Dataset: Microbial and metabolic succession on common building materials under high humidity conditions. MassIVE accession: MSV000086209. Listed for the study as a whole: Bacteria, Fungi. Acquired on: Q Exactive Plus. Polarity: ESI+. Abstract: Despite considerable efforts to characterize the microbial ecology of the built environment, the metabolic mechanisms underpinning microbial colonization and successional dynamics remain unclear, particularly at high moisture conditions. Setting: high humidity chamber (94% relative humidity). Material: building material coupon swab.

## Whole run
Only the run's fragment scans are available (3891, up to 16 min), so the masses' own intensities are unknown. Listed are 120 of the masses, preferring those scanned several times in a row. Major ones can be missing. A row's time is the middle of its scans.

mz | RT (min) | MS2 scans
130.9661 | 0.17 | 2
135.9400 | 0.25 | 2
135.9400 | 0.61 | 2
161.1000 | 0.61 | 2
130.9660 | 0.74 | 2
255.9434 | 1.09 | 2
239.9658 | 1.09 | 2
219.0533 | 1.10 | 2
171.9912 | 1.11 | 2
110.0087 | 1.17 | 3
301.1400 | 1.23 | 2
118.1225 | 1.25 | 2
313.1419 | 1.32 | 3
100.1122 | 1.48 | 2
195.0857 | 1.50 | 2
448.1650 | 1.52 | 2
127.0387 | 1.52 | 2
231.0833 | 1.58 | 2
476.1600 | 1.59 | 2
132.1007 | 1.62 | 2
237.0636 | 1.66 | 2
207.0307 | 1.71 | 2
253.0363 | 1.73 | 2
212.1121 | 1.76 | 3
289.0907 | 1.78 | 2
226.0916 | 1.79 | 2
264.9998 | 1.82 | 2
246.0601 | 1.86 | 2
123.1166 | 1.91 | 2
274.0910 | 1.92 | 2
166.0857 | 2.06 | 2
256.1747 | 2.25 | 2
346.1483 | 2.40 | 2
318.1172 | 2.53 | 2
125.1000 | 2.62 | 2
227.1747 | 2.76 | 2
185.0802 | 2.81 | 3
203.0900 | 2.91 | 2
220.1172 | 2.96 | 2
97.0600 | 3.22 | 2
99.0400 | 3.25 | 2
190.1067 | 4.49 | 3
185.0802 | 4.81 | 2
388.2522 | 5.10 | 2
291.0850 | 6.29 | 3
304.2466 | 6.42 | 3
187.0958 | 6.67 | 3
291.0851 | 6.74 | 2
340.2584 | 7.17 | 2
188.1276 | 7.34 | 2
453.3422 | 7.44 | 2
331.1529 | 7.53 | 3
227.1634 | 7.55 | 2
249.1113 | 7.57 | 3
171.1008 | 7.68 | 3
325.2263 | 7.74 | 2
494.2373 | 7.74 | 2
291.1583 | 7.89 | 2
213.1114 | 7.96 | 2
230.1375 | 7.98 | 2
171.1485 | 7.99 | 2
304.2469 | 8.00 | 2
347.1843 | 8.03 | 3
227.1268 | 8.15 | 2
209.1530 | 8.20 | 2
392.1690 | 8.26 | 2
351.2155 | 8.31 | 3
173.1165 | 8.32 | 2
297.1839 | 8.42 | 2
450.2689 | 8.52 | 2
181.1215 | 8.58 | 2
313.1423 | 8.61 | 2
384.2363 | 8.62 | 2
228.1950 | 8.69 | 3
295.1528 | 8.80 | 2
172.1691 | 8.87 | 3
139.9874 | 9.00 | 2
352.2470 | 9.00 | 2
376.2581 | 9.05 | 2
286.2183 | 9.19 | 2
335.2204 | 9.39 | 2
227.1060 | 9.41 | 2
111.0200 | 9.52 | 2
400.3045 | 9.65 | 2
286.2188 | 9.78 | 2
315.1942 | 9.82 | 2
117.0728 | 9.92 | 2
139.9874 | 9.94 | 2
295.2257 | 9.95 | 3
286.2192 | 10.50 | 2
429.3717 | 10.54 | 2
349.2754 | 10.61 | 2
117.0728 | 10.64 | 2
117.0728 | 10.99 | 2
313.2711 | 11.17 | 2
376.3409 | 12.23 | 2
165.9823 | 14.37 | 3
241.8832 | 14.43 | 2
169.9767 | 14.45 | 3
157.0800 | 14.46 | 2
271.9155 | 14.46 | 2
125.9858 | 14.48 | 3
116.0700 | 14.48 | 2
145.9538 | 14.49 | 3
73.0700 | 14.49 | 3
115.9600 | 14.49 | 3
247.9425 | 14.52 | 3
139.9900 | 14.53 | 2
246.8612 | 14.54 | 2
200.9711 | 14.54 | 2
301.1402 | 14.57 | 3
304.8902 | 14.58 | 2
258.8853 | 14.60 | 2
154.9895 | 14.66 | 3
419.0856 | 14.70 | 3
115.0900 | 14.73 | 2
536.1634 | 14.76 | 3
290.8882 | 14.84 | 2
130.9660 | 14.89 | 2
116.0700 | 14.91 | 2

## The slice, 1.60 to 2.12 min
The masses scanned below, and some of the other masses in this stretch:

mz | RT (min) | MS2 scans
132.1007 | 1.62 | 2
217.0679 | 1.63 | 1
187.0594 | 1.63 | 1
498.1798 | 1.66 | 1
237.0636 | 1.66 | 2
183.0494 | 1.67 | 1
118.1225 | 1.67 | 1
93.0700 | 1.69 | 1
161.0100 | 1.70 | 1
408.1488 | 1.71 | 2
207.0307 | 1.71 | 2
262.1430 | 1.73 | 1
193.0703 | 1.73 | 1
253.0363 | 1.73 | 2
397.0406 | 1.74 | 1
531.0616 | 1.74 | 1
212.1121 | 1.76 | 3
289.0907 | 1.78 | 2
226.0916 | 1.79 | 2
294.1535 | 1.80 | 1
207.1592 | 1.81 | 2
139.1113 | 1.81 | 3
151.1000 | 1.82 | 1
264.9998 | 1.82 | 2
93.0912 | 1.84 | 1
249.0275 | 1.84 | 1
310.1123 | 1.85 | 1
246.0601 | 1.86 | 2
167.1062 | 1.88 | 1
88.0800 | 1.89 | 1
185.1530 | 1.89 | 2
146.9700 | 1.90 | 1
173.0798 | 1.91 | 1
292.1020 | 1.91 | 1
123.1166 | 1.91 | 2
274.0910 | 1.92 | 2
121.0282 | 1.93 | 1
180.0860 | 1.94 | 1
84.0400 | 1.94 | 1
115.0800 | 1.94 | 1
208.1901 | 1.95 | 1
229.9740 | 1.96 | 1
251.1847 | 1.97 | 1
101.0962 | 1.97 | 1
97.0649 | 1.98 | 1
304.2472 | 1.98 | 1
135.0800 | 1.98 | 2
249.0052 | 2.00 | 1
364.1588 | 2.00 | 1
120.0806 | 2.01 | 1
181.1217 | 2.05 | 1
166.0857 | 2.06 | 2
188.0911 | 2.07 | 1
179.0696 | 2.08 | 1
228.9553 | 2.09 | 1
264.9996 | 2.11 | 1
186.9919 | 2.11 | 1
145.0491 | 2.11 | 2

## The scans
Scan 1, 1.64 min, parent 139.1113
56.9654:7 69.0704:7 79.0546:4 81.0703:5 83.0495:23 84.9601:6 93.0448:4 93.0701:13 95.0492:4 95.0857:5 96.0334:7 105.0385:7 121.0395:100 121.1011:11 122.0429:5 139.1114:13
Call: The ion is C9H15O+. Much of the strong signal is not assigned to this ion.

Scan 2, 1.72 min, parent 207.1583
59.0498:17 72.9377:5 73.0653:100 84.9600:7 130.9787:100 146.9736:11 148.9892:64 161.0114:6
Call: C10H23O4+; most likely C10H22O4 as [M+H]+. No structure assigned. Much of the strong signal is not assigned to this ion.

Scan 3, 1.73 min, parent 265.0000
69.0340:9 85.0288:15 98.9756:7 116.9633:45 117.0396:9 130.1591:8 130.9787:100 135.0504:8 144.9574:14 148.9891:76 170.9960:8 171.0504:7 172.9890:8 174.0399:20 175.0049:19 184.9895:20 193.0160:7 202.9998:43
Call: Likely iron adduct ion: FeC7H13O7+.

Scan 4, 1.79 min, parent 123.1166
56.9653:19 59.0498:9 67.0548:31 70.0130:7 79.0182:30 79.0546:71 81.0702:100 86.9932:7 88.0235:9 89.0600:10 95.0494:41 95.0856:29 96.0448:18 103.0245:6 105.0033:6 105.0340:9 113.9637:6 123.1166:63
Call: Ion formula probably C9H15+. Possibly formed in the source.
Peak assignments: 123.1166 C9H15+ precursor; 95.0856 C7H11+ (loss of C2H4); 81.0702 C6H9+ (loss of C3H6); 79.0546 C6H7+ (loss of C3H8); 67.0548 C5H7+ (loss of C4H8)

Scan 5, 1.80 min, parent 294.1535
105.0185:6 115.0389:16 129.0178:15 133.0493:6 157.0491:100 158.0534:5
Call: Likely Triethyl citrate, CCOC(=O)CC(O)(CC(=O)OCC)C(=O)OCC (C12H20O7, [M+NH4]+). Likely class: Carboxylic acids and derivatives.
Candidates for C12H20O7 [M+NH4]+, with the chance of each: Triethyl citrate, CCOC(=O)CC(O)(CC(=O)OCC)C(=O)OCC (87%); other (13%)
Peak assignments: 157.0491 C7H9O4+; 133.0493 C5H9O4+ (loss of C7H15NO3); 129.0178 C5H5O4+; 115.0389 C5H7O3+ (loss of C7H17NO4); 105.0185 C3H5O4+ (loss of C9H19NO3)

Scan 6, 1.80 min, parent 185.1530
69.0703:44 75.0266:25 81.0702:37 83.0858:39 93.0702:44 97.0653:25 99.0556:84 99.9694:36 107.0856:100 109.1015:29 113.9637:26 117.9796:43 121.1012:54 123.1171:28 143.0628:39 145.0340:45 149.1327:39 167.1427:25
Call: C11H21O2+; most likely C11H20O2 as [M+H]+. No structure assigned.
Peak assignments: 167.1427 C11H19O+ (loss of H2O); 149.1327 C11H17+ (loss of 2 H2O); 123.1171 C9H15+ (loss of C2H6O2); 121.1012 C9H13+; 109.1015 C8H13+ (loss of C3H8O2); 107.0856 C8H11+; 97.0653 C6H9O+ (loss of C5H12O); 93.0702 C7H9+; 83.0858 C6H11+ (loss of C5H10O2); 81.0702 C6H9+ (loss of C5H12O2); 69.0703 C5H9+ (loss of C6H12O2)

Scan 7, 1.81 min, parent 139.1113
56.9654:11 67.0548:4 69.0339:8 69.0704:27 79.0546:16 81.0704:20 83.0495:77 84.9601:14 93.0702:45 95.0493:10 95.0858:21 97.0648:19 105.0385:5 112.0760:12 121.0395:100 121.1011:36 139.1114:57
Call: The ion is C9H15O+.
Peak assignments: 139.1114 C9H15O+ precursor; 121.1011 C9H13+ (loss of H2O); 97.0648 C6H9O+ (loss of C3H6); 95.0858 C7H11+ (loss of C2H4O); 95.0493 C6H7O+ (loss of C3H8); 93.0702 C7H9+ (loss of C2H6O); 83.0495 C5H7O+ (loss of C4H8); 81.0704 C6H9+ (loss of C3H6O); 79.0546 C6H7+ (loss of C3H8O); 69.0704 C5H9+ (loss of C4H6O); 69.0339 C4H5O+ (loss of C5H10); 67.0548 C5H7+ (loss of C4H8O)

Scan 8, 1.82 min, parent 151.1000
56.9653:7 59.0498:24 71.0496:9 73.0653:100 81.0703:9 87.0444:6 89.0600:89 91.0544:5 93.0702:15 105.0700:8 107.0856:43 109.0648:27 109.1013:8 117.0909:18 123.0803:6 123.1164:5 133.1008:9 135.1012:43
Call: Small ions: 109.1013 C8H13+, 109.0648 C7H9O+, 107.0856 C8H11+, 105.0700 C8H9+, 93.0702 C7H9+, 91.0544 C7H7+, 81.0703 C6H9+.

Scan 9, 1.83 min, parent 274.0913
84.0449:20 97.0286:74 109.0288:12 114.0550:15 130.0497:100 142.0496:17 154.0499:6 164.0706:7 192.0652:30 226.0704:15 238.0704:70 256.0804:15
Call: The ion is C11H16NO7+. Likely class: Carboxylic acids and derivatives.
Candidates for C11H17NO8 [M+H-H2O]+, with the chance of each: N-Fructosyl pyroglutamate, O=C(O)C1CCC(=O)N1CC1(O)OC(CO)C(O)C1O (12%); O=C(O)C1CCC(=O)N1CC1(O)OCC(O)C(O)C1O (7%); O=C(CN1C(=O)CCC1C(=O)O)C(O)C(O)C(O)CO (4%); other (77%)
Peak assignments: 256.0804 C11H14NO6+ (loss of H2O); 238.0704 C11H12NO5+ (loss of 2 H2O); 226.0704 C10H12NO5+ (loss of CH4O2); 192.0652 C10H10NO3+; 164.0706 C9H10NO2+ (loss of C2H6O5); 154.0499 C7H8NO3+ (loss of C4H8O4); 142.0496 C6H8NO3+ (loss of C5H8O4); 130.0497 C5H8NO3+ (loss of C6H8O4); 114.0550 C5H8NO2+ (loss of C6H8O5); 109.0288 C6H5O2+ (loss of C5H11NO5); 97.0286 C5H5O2+ (loss of C6H11NO5); 84.0449 C4H6NO+ (loss of C7H10O6)

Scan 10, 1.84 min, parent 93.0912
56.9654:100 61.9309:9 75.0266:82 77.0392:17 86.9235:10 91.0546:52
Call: No annotation.

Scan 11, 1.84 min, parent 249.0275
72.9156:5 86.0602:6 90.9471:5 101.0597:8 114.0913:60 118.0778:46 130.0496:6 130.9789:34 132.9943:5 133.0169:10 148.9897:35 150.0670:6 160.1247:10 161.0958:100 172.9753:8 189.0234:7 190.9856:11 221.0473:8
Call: Small ions: 130.0496 C5H8NO3+, 101.0597 C5H9O2+, 86.0602 C4H8NO+.

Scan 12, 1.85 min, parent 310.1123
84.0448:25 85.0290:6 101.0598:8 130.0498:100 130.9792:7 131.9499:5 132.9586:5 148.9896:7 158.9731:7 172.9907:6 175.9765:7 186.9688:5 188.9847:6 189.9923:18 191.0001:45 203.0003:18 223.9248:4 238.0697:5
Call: The ion is C11H20NO9+.
Candidates for C11H19NO9 [M+H]+, with the chance of each: NC(CCC(=O)OC1OC(CO)C(O)C(O)C1O)C(=O)O (16%); O=C(O)CCC(NC1OC(CO)C(O)C(O)C1O)C(=O)O (11%); other (73%)
Peak assignments: 238.0697 C11H12NO5+; 130.0498 C5H8NO3+ (loss of C6H12O6); 101.0598 C5H9O2+; 85.0290 C4H5O2+; 84.0448 C4H6NO+

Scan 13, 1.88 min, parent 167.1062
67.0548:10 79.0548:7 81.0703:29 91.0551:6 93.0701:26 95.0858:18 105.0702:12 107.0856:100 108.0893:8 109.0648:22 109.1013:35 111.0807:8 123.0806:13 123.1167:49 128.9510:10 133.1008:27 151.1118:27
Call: C10H15O2+; most likely C10H14O2 as [M+H]+. No structure assigned.
Candidates for C10H14O2 [M+H]+, with the chance of each: Nepetalactone, CC1=COC(=O)C2C(C)CCC12 (7%); Wine lactone, CC1=CC2OC(=O)C(C)C2CC1 (4%); other (89%)
Peak assignments: 123.1167 C9H15+ (loss of CO2); 123.0806 C8H11O+ (loss of C2H4O); 111.0807 C7H11O+ (loss of C3H4O); 109.1013 C8H13+ (loss of C2H2O2); 109.0648 C7H9O+ (loss of C3H6O); 107.0856 C8H11+ (loss of C2H4O2); 105.0702 C8H9+ (loss of C2H6O2); 95.0858 C7H11+ (loss of C3H4O2); 93.0701 C7H9+ (loss of C3H6O2); 91.0551 C7H7+ (loss of C3H8O2); 81.0703 C6H9+ (loss of C4H6O2); 79.0548 C6H7+ (loss of C4H8O2); 67.0548 C5H7+ (loss of C5H8O2)

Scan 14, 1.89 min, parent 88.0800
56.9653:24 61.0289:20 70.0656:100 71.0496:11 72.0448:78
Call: No confident match or formula.

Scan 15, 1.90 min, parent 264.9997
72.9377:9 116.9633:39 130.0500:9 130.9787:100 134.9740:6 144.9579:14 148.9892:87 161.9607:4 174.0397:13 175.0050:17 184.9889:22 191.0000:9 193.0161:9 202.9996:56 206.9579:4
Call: Likely iron adduct ion: FeC7H13O7+.

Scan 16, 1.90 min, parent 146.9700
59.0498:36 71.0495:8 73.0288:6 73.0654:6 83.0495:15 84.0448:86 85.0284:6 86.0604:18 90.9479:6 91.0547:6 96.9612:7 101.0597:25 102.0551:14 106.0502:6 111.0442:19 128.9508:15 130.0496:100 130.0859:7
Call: Unassigned.

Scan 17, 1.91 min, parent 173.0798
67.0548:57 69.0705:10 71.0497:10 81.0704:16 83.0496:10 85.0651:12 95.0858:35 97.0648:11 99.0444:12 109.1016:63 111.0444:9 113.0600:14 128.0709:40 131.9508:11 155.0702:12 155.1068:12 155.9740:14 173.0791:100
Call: Neutral losses: H2O to 155.0702, C2H4O2 to 113.0600. Small ions: 155.0702 C8H11O3+, 128.0709 C6H10NO2+, 113.0600 C6H9O2+, 111.0444 C6H7O2+, 99.0444 C5H7O2+, 97.0648 C6H9O+, 95.0858 C7H11+, 85.0651 C5H9O+, 83.0496 C5H7O+, 81.0704 C6H9+, 71.0497 C4H7O+, 69.0705 C5H9+, 67.0548 C5H7+.

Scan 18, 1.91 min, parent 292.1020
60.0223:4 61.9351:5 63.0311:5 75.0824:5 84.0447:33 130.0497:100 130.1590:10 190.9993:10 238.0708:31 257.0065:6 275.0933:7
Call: Ion formula probably C11H18NO8+.
Candidates, with the chance of each: NC(CCC(=O)OC1OC(CO)C(O)C(O)C1O)C(=O)O as [M+H-H2O]+ (12%); CC(OC(=O)CCC(N)C(=O)OC(C)C(=O)O)C(=O)O as [M+H]+ (5%); other (83%)
Peak assignments: 238.0708 C11H12NO5+ (loss of 3 H2O); 130.0497 C5H8NO3+ (loss of C6H10O5); 84.0447 C4H6NO+

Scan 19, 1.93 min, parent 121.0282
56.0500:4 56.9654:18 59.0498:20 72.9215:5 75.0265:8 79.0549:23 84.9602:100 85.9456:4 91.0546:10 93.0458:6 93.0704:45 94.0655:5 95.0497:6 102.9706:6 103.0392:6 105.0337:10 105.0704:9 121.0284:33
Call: Ion formula probably C7H5O2+. A better scan would help confirm this. Much of the strong signal is not assigned to this ion.

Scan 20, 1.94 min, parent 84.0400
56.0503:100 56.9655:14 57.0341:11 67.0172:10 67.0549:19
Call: Unassigned.

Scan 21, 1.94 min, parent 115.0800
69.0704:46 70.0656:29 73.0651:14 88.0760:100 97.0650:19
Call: Unknown.

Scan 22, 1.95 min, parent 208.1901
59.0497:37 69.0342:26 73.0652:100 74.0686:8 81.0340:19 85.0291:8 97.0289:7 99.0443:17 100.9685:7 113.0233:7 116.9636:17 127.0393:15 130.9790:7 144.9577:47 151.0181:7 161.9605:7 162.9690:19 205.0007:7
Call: C10H26NO3+; most likely C10H22O3 as [M+NH4]+. No structure assigned.
Peak assignments: 73.0652 C4H9O+; 69.0342 C4H5O+; 59.0497 C3H7O+

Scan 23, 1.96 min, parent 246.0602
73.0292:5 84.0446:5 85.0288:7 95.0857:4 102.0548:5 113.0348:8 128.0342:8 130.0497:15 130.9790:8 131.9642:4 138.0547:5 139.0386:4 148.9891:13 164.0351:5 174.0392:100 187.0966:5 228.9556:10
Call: Ion formula probably C9H12NO7+. A better scan would help confirm this.
Peak assignments: 174.0392 C6H8NO5+ (loss of C3H4O2); 139.0386 C7H7O3+ (loss of C2H5NO4); 138.0547 C7H8NO2+ (loss of C2H4O5); 130.0497 C5H8NO3+ (loss of C4H4O4); 128.0342 C5H6NO3+ (loss of C4H6O4); 102.0548 C4H8NO2+ (loss of C5H4O5); 95.0857 C7H11+ (loss of C2HNO7); 85.0288 C4H5O2+ (loss of C5H7NO5); 84.0446 C4H6NO+ (loss of C5H6O6); 73.0292 C3H5O2+ (loss of C6H7NO5)

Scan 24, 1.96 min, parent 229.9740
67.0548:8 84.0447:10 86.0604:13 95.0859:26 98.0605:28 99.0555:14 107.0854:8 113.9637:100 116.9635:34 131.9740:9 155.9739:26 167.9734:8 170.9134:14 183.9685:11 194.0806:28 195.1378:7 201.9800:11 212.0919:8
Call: Reads as inorganic or metal-containing ion. A better scan would help confirm this.

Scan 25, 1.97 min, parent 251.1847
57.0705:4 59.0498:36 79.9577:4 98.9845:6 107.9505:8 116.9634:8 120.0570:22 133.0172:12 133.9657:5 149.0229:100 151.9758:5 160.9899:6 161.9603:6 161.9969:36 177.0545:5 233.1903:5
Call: Ion formula probably C12H27O5+. The call may need more than this one scan. Much of the strong signal is not assigned to this ion.

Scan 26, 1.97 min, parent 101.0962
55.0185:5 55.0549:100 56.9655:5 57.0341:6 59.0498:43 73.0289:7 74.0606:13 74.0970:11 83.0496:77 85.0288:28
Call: C6H13O+; most likely C6H12O as [M+H]+. No structure assigned. A better scan would help confirm this.
Candidates for C6H12O [M+H]+, with the chance of each: 3-Hexen-1-ol, CCC=CCCO (24%); 1-hexen-3-ol, C=CC(O)CCC (6%); Methyl isobutyl ketone, CC(=O)CC(C)C (6%); 3-Methyl-1-penten-3-ol, C=CC(C)(O)CC (5%); other (59%)
Peak assignments: 59.0498 C3H7O+ (loss of C3H6); 57.0341 C3H5O+ (loss of C3H8); 55.0549 C4H7+ (loss of C2H6O)

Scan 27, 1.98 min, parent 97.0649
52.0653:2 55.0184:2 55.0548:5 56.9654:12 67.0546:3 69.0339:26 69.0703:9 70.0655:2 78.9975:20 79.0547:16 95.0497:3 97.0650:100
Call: C6H9O+; most likely C6H8O as [M+H]+. No structure assigned.
Candidates for C6H8O [M+H]+, with the chance of each: 2-cyclohexen-1-one, O=C1C=CCCC1 (10%); 3-methyl-2-cyclopenten-1-one, CC1=CC(=O)CC1 (5%); other (85%)
Peak assignments: 97.0650 C6H9O+ precursor; 79.0547 C6H7+ (loss of H2O); 69.0703 C5H9+ (loss of CO); 69.0339 C4H5O+ (loss of C2H4); 67.0546 C5H7+ (loss of CH2O); 55.0548 C4H7+ (loss of C2H2O); 55.0184 C3H3O+ (loss of C3H6)

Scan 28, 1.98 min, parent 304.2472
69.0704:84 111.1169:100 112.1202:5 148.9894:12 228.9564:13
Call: Likely 2,2,4-Trimethyl-1,3-pentadienol diisobutyrate, CC(C)C(=O)OCC(C)(C)C(OC(=O)C(C)C)C(C)C (C16H30O4, [M+NH4]+). Likely class: Carboxylic acids and derivatives.
Candidates for C16H30O4 [M+NH4]+, with the chance of each: 2,2,4-Trimethyl-1,3-pentadienol diisobutyrate, CC(C)C(=O)OCC(C)(C)C(OC(=O)C(C)C)C(C)C (74%); other (26%)
Peak assignments: 111.1169 C8H15+ (loss of C8H19NO4); 69.0704 C5H9+

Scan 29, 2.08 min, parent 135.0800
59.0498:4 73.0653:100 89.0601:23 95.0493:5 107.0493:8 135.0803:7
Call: The ion is C9H11O+.

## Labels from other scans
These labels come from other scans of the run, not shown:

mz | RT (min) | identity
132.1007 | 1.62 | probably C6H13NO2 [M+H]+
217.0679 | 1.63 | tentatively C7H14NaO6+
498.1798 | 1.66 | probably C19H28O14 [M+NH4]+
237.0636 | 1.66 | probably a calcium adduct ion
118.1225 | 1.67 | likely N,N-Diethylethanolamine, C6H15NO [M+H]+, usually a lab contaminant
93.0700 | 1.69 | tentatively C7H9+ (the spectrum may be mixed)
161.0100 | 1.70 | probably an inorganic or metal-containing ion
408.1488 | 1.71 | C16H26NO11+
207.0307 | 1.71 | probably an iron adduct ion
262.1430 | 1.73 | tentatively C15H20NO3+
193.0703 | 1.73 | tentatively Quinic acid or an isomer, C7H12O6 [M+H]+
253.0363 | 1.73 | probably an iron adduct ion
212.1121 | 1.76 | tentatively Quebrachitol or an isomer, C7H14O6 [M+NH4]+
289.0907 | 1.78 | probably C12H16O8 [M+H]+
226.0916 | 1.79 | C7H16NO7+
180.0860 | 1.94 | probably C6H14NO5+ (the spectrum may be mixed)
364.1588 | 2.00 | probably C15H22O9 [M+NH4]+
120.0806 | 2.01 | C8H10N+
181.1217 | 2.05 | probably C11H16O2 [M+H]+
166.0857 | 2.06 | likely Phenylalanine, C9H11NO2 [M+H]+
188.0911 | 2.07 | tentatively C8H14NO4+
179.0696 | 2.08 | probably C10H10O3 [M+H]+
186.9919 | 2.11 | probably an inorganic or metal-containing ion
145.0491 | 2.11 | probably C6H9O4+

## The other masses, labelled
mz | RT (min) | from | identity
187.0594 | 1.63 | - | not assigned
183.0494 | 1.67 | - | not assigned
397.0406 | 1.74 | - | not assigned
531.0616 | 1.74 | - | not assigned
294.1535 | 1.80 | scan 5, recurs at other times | likely Triethyl citrate, C12H20O7 [M+NH4]+, usually a lab contaminant (perhaps background, or a peak's tail)
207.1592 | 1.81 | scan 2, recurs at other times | probably C10H22O4 [M+H]+ (the spectrum may be mixed) (perhaps background, or a peak's tail)
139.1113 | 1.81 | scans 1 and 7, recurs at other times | probably C9H15O+ (the spectrum may be mixed) (perhaps background, or a peak's tail)
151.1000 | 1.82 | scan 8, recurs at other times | not assigned (perhaps background, or a peak's tail)
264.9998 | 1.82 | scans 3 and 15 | probably an iron adduct ion
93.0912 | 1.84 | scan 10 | not assigned
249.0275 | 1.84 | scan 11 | not assigned
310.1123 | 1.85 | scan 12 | C11H20NO9+
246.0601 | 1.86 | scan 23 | tentatively C9H12NO7+
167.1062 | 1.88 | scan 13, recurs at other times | probably C10H14O2 [M+H]+ (perhaps background, or a peak's tail)
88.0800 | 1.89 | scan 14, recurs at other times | not assigned (perhaps background, or a peak's tail)
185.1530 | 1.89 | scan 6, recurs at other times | probably C11H20O2 [M+H]+ (perhaps background, or a peak's tail)
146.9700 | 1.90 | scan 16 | not assigned
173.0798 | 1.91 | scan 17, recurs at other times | not assigned (perhaps background, or a peak's tail)
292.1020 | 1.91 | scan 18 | tentatively C11H18NO8+
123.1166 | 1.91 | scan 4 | tentatively C9H15+
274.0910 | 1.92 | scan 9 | C11H16NO7+
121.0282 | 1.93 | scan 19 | tentatively C7H5O2+ (the spectrum may be mixed)
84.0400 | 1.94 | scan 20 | not assigned
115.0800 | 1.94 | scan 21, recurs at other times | not assigned (perhaps background, or a peak's tail)
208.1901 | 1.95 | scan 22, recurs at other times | probably C10H22O3 [M+NH4]+ (perhaps background, or a peak's tail)
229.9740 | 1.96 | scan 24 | probably an inorganic or metal-containing ion
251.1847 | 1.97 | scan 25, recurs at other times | tentatively C12H27O5+ (the spectrum may be mixed) (perhaps background, or a peak's tail)
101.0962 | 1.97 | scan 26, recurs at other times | probably C6H12O [M+H]+ (perhaps background, or a peak's tail)
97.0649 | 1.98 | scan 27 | probably C6H8O [M+H]+
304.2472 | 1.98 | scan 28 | likely 2,2,4-Trimethyl-1,3-pentadienol diisobutyrate, C16H30O4 [M+NH4]+, usually a lab contaminant
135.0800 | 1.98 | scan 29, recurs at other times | probably C9H11O+ (perhaps background, or a peak's tail)
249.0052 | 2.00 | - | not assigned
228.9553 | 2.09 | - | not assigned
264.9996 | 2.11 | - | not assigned